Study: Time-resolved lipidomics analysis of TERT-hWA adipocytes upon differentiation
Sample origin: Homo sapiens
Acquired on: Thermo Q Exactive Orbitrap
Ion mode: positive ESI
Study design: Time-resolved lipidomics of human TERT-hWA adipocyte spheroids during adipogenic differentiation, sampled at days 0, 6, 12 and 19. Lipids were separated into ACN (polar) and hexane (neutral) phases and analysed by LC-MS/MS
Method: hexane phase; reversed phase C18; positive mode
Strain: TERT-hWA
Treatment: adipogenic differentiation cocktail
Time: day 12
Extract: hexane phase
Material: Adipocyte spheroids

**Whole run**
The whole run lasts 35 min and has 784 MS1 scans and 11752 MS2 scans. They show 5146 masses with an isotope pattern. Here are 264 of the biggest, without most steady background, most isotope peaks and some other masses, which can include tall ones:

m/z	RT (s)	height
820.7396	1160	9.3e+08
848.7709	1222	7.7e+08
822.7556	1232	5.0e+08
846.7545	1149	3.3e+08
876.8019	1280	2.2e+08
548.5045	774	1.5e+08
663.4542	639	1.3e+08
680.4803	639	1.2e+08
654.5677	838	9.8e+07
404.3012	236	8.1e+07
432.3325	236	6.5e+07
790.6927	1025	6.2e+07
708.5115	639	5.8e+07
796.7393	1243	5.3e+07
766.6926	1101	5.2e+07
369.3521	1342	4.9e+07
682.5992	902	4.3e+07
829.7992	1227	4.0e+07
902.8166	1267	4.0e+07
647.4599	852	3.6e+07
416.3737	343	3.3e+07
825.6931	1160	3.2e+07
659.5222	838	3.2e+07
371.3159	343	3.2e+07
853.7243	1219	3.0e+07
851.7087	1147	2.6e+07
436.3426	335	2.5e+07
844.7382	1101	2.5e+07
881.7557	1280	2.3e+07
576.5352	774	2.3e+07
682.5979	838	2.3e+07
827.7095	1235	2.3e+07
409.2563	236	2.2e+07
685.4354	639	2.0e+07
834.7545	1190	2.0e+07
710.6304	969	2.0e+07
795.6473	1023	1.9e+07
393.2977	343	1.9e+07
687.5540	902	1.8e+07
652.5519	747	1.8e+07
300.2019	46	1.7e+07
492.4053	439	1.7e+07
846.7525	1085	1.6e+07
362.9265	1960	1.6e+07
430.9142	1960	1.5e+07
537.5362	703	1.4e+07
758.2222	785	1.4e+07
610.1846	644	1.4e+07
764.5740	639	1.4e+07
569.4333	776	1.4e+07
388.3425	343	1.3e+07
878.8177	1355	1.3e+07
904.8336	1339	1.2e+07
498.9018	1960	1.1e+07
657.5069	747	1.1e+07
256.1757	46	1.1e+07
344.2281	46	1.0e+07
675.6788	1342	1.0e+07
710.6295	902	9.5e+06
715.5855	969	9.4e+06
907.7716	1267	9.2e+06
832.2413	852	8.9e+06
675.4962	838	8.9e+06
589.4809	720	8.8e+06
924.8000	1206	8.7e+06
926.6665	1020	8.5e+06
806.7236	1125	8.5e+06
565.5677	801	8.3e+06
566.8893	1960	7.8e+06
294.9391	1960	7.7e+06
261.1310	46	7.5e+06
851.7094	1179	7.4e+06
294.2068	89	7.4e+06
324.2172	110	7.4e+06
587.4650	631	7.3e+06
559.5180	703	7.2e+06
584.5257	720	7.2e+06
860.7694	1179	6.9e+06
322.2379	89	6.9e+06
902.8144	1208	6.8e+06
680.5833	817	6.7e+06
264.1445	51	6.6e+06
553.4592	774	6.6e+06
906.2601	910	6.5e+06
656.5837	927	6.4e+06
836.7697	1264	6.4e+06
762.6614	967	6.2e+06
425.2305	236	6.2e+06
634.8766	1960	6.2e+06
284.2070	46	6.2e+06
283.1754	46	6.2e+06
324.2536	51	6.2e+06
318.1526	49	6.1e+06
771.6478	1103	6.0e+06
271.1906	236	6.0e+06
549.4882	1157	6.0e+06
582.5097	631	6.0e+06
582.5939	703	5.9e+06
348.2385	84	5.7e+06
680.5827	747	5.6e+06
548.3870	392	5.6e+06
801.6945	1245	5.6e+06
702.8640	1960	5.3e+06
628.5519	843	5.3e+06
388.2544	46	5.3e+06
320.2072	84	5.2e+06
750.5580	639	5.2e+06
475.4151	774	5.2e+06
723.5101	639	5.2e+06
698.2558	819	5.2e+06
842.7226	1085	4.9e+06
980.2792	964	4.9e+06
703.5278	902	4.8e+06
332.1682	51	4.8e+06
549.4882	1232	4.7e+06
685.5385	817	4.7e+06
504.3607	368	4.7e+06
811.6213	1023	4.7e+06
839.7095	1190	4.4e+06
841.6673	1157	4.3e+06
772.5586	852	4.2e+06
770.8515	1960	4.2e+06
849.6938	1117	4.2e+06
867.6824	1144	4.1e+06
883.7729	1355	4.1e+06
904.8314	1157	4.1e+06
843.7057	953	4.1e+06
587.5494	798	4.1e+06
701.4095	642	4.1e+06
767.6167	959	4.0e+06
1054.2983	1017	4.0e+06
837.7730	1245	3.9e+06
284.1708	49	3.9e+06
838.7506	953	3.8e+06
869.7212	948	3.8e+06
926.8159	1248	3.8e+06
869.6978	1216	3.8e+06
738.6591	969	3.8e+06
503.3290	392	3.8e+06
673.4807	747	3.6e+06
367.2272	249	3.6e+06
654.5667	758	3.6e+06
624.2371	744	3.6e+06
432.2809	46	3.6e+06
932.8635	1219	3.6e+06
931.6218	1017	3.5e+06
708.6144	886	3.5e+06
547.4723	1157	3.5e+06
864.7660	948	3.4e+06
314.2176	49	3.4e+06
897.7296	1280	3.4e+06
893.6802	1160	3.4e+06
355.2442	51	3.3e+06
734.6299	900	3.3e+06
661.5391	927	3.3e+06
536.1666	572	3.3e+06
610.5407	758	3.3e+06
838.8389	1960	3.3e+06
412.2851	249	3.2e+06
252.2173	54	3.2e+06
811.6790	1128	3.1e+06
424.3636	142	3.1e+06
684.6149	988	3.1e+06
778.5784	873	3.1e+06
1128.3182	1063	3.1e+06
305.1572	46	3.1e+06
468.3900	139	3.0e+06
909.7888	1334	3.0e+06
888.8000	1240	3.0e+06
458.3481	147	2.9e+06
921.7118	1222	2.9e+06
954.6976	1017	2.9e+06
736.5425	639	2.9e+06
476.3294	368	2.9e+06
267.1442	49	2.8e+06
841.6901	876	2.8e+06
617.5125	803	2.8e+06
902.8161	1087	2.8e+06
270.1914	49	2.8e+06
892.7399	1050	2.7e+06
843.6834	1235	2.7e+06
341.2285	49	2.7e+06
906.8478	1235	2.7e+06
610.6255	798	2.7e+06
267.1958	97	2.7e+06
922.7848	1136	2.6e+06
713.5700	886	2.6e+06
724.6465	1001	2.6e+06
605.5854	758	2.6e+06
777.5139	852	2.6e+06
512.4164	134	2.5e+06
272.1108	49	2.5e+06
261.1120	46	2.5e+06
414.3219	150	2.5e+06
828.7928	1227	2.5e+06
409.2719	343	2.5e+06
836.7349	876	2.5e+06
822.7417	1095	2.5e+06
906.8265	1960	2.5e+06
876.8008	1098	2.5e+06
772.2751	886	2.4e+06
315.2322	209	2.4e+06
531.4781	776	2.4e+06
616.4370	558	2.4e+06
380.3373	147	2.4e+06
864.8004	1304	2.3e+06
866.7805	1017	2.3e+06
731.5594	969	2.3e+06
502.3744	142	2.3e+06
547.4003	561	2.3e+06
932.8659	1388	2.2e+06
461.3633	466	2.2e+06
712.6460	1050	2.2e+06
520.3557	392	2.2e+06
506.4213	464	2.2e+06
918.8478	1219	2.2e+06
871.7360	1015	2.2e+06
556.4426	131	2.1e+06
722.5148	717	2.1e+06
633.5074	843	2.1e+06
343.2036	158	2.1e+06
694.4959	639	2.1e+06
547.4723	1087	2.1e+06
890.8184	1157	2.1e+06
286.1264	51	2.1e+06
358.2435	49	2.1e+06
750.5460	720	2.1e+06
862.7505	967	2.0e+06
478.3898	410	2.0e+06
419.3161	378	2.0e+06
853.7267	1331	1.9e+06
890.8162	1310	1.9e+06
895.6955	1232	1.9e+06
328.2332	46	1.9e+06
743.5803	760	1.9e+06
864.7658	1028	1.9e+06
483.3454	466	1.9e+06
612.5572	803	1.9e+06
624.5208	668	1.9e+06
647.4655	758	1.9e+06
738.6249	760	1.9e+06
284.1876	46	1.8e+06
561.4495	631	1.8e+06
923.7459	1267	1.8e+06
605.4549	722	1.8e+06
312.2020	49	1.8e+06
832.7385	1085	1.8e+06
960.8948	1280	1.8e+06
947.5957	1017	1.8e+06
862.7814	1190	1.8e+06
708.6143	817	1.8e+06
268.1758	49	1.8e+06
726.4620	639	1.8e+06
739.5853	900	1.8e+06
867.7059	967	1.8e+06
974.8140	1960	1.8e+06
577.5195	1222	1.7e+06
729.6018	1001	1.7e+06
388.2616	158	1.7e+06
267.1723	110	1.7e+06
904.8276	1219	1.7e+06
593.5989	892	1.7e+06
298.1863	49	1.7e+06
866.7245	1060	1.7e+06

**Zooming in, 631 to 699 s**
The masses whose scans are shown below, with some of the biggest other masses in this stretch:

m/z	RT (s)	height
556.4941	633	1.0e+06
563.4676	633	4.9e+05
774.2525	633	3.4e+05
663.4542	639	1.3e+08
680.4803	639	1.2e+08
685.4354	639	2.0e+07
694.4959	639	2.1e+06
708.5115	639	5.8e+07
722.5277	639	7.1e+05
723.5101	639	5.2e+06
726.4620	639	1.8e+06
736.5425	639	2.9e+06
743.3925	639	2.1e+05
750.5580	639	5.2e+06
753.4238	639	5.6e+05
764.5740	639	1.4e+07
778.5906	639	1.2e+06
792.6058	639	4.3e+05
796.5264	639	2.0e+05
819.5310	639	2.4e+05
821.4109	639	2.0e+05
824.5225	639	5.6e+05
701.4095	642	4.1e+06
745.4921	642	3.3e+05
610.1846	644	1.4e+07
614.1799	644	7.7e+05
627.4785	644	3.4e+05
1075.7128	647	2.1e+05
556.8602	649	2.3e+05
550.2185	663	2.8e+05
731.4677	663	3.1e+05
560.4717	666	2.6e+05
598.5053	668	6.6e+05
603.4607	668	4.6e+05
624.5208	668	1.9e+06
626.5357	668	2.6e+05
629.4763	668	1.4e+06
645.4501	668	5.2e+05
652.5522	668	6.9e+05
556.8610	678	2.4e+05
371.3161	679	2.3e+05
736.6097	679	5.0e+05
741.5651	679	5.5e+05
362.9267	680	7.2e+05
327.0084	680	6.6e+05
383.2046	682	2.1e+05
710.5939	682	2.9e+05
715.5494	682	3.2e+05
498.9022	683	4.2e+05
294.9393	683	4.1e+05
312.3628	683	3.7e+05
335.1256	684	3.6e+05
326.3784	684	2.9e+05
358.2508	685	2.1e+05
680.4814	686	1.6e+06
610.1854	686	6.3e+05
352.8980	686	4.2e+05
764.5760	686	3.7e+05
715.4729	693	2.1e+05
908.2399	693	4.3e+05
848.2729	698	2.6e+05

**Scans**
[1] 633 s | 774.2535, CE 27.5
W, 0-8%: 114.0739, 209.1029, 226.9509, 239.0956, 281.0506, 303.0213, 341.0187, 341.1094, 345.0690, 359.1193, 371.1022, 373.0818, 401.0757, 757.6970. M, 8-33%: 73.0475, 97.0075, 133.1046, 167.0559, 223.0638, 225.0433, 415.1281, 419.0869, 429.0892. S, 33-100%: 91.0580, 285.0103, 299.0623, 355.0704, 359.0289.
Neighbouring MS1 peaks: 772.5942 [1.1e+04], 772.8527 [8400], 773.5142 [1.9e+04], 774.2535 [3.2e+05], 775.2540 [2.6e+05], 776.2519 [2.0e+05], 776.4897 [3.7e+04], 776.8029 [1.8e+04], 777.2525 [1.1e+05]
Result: Likely siloxane background ion.

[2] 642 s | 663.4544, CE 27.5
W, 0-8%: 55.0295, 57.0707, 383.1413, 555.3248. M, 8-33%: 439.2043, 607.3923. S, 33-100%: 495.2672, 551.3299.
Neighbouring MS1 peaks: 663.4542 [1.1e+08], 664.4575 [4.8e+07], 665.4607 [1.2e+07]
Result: Level 2: Tris(2,4-di-tert-butylphenyl)phosphate | C42H63O4P | [M+H]+ | CC(C)(C)c1ccc(OP(=O)(Oc2ccc(C(C)(C)C)cc2C(C)(C)C)Oc2ccc(C(C)(C)C)cc2C(C)(C)C)c(C(C)(C)C)c1 Isomers are not excluded.
Fragment ions: 383.1413 C22H24O4P+; 439.2043 C26H32O4P+; 495.2672 C30H40O4P+; 551.3299 C34H48O4P+; 607.3923 C38H56O4P+

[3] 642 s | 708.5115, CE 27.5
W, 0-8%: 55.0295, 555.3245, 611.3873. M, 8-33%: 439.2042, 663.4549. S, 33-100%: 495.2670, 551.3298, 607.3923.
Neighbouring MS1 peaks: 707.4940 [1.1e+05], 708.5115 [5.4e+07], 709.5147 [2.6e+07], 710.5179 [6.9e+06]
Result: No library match. Candidate ion formulas, none certain: C46H66N3O3+, score 0.43. Losses from the precursor: C2H7N to 663.4549. Low-mass fragments fit 55.0295 C2H3N2+.

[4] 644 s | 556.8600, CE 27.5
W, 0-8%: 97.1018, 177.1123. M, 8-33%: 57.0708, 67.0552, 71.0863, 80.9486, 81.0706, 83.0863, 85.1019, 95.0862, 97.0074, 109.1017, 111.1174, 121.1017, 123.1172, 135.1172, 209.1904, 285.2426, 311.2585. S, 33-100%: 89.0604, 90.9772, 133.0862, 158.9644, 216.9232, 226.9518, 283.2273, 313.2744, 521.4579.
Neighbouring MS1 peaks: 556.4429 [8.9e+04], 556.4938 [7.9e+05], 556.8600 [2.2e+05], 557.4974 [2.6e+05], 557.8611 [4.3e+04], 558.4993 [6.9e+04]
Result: Likely inorganic or metal-containing ion. A better scan would help confirm this. The spectrum may be mixed.

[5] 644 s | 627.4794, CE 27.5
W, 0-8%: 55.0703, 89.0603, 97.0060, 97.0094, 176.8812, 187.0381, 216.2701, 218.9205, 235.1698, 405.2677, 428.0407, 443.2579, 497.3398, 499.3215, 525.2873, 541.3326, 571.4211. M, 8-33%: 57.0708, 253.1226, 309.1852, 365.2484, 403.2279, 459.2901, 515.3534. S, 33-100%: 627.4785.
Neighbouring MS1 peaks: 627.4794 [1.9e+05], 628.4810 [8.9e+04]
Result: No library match. Candidate ion formulas, none certain: C43H63O3+, score 0.25. Low-mass fragments fit 89.0603 C4H9O2+.

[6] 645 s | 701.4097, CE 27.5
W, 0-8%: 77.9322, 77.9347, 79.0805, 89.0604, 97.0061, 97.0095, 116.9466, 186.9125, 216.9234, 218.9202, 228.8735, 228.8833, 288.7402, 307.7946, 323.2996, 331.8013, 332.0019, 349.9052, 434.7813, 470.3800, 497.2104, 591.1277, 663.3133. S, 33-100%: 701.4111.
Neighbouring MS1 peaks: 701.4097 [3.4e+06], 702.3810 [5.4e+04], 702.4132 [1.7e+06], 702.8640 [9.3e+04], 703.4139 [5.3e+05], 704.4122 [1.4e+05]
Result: Appears at about the same time as scan 2, and together they fit one molecule, C42H63O4P, as [M+H]+ there and [M+K]+ here. So this ion is probably C42H63KO4P+.

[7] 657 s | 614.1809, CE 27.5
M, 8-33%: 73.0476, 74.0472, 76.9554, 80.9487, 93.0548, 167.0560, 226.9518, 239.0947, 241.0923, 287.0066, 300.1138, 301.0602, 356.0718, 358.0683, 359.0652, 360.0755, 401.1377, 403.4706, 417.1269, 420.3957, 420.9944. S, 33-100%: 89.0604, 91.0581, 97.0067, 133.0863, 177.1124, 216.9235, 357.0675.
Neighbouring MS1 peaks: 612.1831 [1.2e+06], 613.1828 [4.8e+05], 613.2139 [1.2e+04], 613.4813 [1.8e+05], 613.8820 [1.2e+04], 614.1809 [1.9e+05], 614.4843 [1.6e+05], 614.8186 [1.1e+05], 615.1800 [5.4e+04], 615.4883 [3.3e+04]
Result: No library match. No formula scored well. Low-mass fragments fit 133.0863 C6H13O3+, 93.0548 C3H9O3+, 89.0604 C4H9O2+. Possible markers: 133.0863 (polyethylene glycol unit), 89.0604 (polyethylene glycol unit).

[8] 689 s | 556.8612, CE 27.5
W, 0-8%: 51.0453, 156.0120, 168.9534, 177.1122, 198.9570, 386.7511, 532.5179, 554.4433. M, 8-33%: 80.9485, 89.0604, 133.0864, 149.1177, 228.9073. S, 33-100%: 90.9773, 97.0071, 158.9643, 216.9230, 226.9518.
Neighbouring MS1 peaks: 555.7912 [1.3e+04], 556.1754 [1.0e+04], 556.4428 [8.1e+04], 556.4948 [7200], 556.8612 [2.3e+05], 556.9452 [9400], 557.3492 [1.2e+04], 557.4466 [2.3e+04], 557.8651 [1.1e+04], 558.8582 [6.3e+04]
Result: Likely inorganic or metal-containing ion.

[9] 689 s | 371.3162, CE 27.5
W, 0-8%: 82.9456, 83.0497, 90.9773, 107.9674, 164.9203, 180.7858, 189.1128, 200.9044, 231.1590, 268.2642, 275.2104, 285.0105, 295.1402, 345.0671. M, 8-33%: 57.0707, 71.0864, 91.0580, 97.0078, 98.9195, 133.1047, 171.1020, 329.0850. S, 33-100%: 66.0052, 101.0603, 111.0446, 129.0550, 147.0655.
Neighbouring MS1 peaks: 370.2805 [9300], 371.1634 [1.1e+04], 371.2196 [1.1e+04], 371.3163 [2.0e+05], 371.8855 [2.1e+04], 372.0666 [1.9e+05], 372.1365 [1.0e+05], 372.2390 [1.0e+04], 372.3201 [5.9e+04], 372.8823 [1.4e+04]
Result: [M+H]+ of C22H42O4; best candidate, uncertain: Di(2-ethylhexyl) adipate, CCCCC(CC)COC(=O)CCCCC(=O)OCC(CC)CCCC. Class: Fatty Acyls.
Fragment ions: 57.0707 C4H9+; 71.0864 C5H11+; 83.0497 C5H7O+; 101.0603 C5H9O2+; 111.0446 C6H7O2+; 129.0550 C6H9O3+; 147.0655 C6H11O4+; 171.1020 C9H15O3+; 189.1128 C9H17O4+
Ranked candidates for C22H42O4 [M+H]+: Di(2-ethylhexyl) adipate, CCCCC(CC)COC(=O)CCCCC(=O)OCC(CC)CCCC, p=0.66; Dioctyl adipate, CCCCCCCCOC(=O)CCCCC(=O)OCCCCCCCC, p=0.08; not listed, p=0.26

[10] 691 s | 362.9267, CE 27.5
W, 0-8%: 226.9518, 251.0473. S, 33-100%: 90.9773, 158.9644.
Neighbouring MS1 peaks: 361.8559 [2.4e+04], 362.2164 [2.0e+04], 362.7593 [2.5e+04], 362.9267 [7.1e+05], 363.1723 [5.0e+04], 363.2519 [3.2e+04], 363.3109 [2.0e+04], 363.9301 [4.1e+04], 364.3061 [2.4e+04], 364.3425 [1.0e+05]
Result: Likely salt cluster ion.

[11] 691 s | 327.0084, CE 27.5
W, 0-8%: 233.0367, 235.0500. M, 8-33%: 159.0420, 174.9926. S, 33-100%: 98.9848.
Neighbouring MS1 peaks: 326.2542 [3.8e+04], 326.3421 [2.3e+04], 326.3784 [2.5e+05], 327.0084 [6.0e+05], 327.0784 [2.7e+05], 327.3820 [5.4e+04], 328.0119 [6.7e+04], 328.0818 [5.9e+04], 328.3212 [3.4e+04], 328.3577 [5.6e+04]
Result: Best ion formula, uncertain: C9H19Cl3O4P+.

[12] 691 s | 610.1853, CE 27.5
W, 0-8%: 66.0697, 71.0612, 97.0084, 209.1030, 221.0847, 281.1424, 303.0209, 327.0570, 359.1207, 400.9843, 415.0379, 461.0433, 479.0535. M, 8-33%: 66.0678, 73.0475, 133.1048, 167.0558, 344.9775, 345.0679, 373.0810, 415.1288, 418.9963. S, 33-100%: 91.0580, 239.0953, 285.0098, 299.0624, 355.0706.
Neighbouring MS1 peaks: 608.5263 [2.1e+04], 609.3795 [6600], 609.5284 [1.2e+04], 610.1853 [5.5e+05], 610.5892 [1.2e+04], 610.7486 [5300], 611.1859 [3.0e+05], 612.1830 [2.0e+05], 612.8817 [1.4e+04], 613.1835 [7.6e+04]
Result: Likely siloxane background ion.

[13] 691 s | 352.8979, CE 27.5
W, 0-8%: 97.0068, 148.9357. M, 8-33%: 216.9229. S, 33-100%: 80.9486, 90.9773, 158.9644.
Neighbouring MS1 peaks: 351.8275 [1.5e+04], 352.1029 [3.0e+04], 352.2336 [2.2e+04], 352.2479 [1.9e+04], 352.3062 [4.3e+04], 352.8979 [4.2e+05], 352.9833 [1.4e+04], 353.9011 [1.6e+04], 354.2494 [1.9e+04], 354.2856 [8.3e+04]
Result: Likely inorganic or metal-containing ion.

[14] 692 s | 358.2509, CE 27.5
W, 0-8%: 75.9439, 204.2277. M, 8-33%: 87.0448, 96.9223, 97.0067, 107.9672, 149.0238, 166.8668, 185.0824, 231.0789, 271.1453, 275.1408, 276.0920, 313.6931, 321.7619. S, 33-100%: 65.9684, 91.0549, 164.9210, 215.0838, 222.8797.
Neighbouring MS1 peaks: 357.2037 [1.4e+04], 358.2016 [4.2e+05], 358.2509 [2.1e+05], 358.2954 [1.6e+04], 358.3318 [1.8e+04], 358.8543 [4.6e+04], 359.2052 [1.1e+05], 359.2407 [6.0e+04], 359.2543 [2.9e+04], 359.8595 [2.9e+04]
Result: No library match. No formula scored well. Low-mass fragments fit 91.0549 C7H7+, 87.0448 C4H7O2+. Possible markers: 91.0549 (benzyl or tropylium). The spectrum may be mixed.

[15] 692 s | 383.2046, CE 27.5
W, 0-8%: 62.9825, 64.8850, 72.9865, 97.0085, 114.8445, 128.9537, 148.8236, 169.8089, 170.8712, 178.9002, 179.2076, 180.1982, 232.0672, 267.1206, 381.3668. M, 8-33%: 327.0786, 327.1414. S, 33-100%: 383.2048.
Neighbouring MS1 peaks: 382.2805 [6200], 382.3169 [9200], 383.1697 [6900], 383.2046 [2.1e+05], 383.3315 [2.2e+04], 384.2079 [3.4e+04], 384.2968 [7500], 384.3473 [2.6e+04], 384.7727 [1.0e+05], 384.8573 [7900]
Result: Best ion formula, uncertain: C18H32NaO7+.

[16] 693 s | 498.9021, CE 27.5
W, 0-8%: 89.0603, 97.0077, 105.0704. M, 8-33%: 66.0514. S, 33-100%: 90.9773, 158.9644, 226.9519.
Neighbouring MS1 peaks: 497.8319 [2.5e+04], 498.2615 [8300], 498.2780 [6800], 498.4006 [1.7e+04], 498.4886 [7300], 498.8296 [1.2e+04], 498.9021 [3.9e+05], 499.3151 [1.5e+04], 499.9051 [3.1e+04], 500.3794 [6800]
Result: Likely salt cluster ion.

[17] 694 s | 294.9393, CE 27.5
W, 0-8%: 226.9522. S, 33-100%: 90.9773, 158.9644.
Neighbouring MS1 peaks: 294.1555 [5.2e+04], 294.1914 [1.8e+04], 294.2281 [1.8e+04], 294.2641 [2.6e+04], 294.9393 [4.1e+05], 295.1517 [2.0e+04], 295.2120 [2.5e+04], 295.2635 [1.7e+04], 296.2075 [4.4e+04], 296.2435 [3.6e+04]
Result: Likely salt cluster ion.

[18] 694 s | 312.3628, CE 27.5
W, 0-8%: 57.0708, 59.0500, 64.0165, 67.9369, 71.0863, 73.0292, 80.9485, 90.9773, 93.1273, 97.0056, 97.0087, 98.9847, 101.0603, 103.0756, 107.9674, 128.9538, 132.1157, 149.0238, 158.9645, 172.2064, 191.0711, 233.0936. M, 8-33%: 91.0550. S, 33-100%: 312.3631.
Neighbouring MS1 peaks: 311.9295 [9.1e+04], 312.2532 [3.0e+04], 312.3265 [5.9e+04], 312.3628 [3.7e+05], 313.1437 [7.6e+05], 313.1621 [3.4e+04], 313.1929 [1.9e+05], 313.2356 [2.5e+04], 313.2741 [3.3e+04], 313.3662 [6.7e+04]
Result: Best ion formula, uncertain: C21H46N+. This spectrum alone may not be enough to confirm it.

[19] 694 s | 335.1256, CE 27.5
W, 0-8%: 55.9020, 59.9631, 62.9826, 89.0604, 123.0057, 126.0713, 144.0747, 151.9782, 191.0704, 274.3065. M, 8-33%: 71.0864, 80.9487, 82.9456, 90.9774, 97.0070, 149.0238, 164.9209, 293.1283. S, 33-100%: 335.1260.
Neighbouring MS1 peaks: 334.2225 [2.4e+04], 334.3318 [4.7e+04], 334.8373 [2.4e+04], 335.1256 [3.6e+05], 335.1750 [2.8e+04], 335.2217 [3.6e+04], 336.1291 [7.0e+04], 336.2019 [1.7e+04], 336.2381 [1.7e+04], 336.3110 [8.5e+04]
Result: Ion formula C19H20NaO4+; adduct and structure open. Another ion of the same compound would help confirm this.

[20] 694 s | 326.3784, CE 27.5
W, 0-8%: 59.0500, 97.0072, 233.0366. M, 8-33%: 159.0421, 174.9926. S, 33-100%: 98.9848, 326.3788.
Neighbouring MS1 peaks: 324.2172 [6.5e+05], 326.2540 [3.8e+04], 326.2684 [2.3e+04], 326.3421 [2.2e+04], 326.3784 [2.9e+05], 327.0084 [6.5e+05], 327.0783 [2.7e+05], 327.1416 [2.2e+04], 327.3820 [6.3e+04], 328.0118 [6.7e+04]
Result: Best ion formula, uncertain: C22H48N+.

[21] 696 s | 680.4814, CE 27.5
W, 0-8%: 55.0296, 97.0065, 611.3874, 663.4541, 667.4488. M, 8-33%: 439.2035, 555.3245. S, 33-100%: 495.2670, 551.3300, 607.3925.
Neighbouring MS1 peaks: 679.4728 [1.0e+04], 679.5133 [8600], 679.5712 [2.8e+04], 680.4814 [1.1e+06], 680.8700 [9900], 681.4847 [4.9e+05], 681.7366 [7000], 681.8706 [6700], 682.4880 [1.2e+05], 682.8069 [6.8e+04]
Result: [M+NH4]+ of C42H63O4P; best candidate, uncertain: Tris(2,4-di-tert-butylphenyl)phosphate, CC(C)(C)c1ccc(OP(=O)(Oc2ccc(C(C)(C)C)cc2C(C)(C)C)Oc2ccc(C(C)(C)C)cc2C(C)(C)C)c(C(C)(C)C)c1.
Fragment ions: 495.2670 C30H40O4P+; 551.3300 C34H48O4P+; 607.3925 C38H56O4P+
Ranked candidates for C42H63O4P [M+NH4]+: Tris(2,4-di-tert-butylphenyl)phosphate, CC(C)(C)c1ccc(OP(=O)(Oc2ccc(C(C)(C)C)cc2C(C)(C)C)Oc2ccc(C(C)(C)C)cc2C(C)(C)C)c(C(C)(C)C)c1, p=0.64; not listed, p=0.36

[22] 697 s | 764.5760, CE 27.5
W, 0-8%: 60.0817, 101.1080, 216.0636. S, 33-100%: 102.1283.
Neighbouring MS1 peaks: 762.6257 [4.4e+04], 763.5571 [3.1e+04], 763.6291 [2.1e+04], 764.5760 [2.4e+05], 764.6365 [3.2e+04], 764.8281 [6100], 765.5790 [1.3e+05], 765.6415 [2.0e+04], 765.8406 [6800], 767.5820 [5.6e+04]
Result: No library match. No formula scored well. Low-mass fragments fit 102.1283 C6H16N+, 101.1080 C5H13N2+.

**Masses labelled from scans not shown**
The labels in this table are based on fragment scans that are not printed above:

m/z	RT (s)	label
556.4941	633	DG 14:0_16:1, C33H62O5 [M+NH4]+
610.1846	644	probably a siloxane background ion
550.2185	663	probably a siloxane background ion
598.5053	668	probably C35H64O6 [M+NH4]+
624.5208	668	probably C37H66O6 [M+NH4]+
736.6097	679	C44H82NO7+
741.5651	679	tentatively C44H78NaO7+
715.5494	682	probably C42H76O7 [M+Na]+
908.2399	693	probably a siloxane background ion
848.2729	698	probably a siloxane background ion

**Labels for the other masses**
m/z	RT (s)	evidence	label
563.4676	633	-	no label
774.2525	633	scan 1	probably a siloxane background ion
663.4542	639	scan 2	putatively Tris(2,4-di-tert-butylphenyl)phosphate, C42H63O4P [M+H]+, usually a lab contaminant
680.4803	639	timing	probably [M+NH4]+ of the molecule that gives 663.4542 (putatively Tris(2,4-di-tert-butylphenyl)phosphate), usually a lab contaminant
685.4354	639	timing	probably [M+Na]+ of the molecule that gives 663.4542 (putatively Tris(2,4-di-tert-butylphenyl)phosphate), usually a lab contaminant
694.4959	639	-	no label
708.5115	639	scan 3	no label
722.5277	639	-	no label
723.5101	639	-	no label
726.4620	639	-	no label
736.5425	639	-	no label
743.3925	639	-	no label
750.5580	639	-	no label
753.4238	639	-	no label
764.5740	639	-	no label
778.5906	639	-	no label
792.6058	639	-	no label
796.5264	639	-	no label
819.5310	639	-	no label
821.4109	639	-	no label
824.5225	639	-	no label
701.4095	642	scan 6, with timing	probably [M+K]+ of the molecule that gives 663.4542 (putatively Tris(2,4-di-tert-butylphenyl)phosphate), usually a lab contaminant
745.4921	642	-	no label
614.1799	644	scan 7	no label
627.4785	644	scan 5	no label
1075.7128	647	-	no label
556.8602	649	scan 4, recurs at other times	probably an inorganic or metal-containing ion (perhaps background, or a peak's tail)
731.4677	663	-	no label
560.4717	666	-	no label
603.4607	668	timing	probably [M+Na]+ of the molecule that gives 598.5053 (C35H64O6)
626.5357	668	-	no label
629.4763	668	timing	probably [M+Na]+ of the molecule that gives 624.5208 (C37H66O6)
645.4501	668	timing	probably [M+K]+ of the molecule that gives 624.5208 (C37H66O6)
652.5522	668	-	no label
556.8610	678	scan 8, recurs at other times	probably an inorganic or metal-containing ion (perhaps background, or a peak's tail)
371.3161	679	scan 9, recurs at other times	tentatively Di(2-ethylhexyl) adipate, C22H42O4 [M+H]+, usually a lab contaminant (perhaps background, or a peak's tail)
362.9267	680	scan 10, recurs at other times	probably a salt cluster ion (perhaps background, or a peak's tail)
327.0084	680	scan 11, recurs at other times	tentatively C9H19Cl3O4P+ (perhaps background, or a peak's tail)
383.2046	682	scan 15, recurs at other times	tentatively C18H32NaO7+ (perhaps background, or a peak's tail)
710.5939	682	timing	probably [M+NH4]+ of the molecule that gives 715.5494 (C42H76O7)
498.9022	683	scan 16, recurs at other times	probably a salt cluster ion (perhaps background, or a peak's tail)
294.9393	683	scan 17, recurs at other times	probably a salt cluster ion (perhaps background, or a peak's tail)
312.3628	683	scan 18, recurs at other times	tentatively C21H46N+ (perhaps background, or a peak's tail)
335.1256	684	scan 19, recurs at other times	probably C19H20NaO4+ (perhaps background, or a peak's tail)
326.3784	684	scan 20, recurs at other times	tentatively C22H48N+ (perhaps background, or a peak's tail)
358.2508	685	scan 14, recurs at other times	no label (perhaps background, or a peak's tail)
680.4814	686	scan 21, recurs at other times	tentatively Tris(2,4-di-tert-butylphenyl)phosphate, C42H63O4P [M+NH4]+, usually a lab contaminant (perhaps background, or a peak's tail)
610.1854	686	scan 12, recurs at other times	probably a siloxane background ion (perhaps background, or a peak's tail)
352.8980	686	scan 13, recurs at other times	probably an inorganic or metal-containing ion (perhaps background, or a peak's tail)
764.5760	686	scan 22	no label
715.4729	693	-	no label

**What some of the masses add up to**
- At 639 s, 4 masses probably come from one molecule, putatively Tris(2,4-di-tert-butylphenyl)phosphate (C42H63O4P), usually a lab contaminant: 663.4542 [M+H]+, 685.4354 [M+Na]+, 680.4803 [M+NH4]+ and 701.4095 [M+K]+.
- At 668 s, 3 masses probably come from one molecule, C37H66O6: 624.5208 [M+NH4]+, 629.4763 [M+Na]+ and 645.4501 [M+K]+.
- At 668 s, 2 masses probably come from one molecule, C35H64O6: 598.5053 [M+NH4]+ and 603.4607 [M+Na]+.
- At 682 s, 2 masses probably come from one molecule, C42H76O7: 715.5494 [M+Na]+ and 710.5939 [M+NH4]+.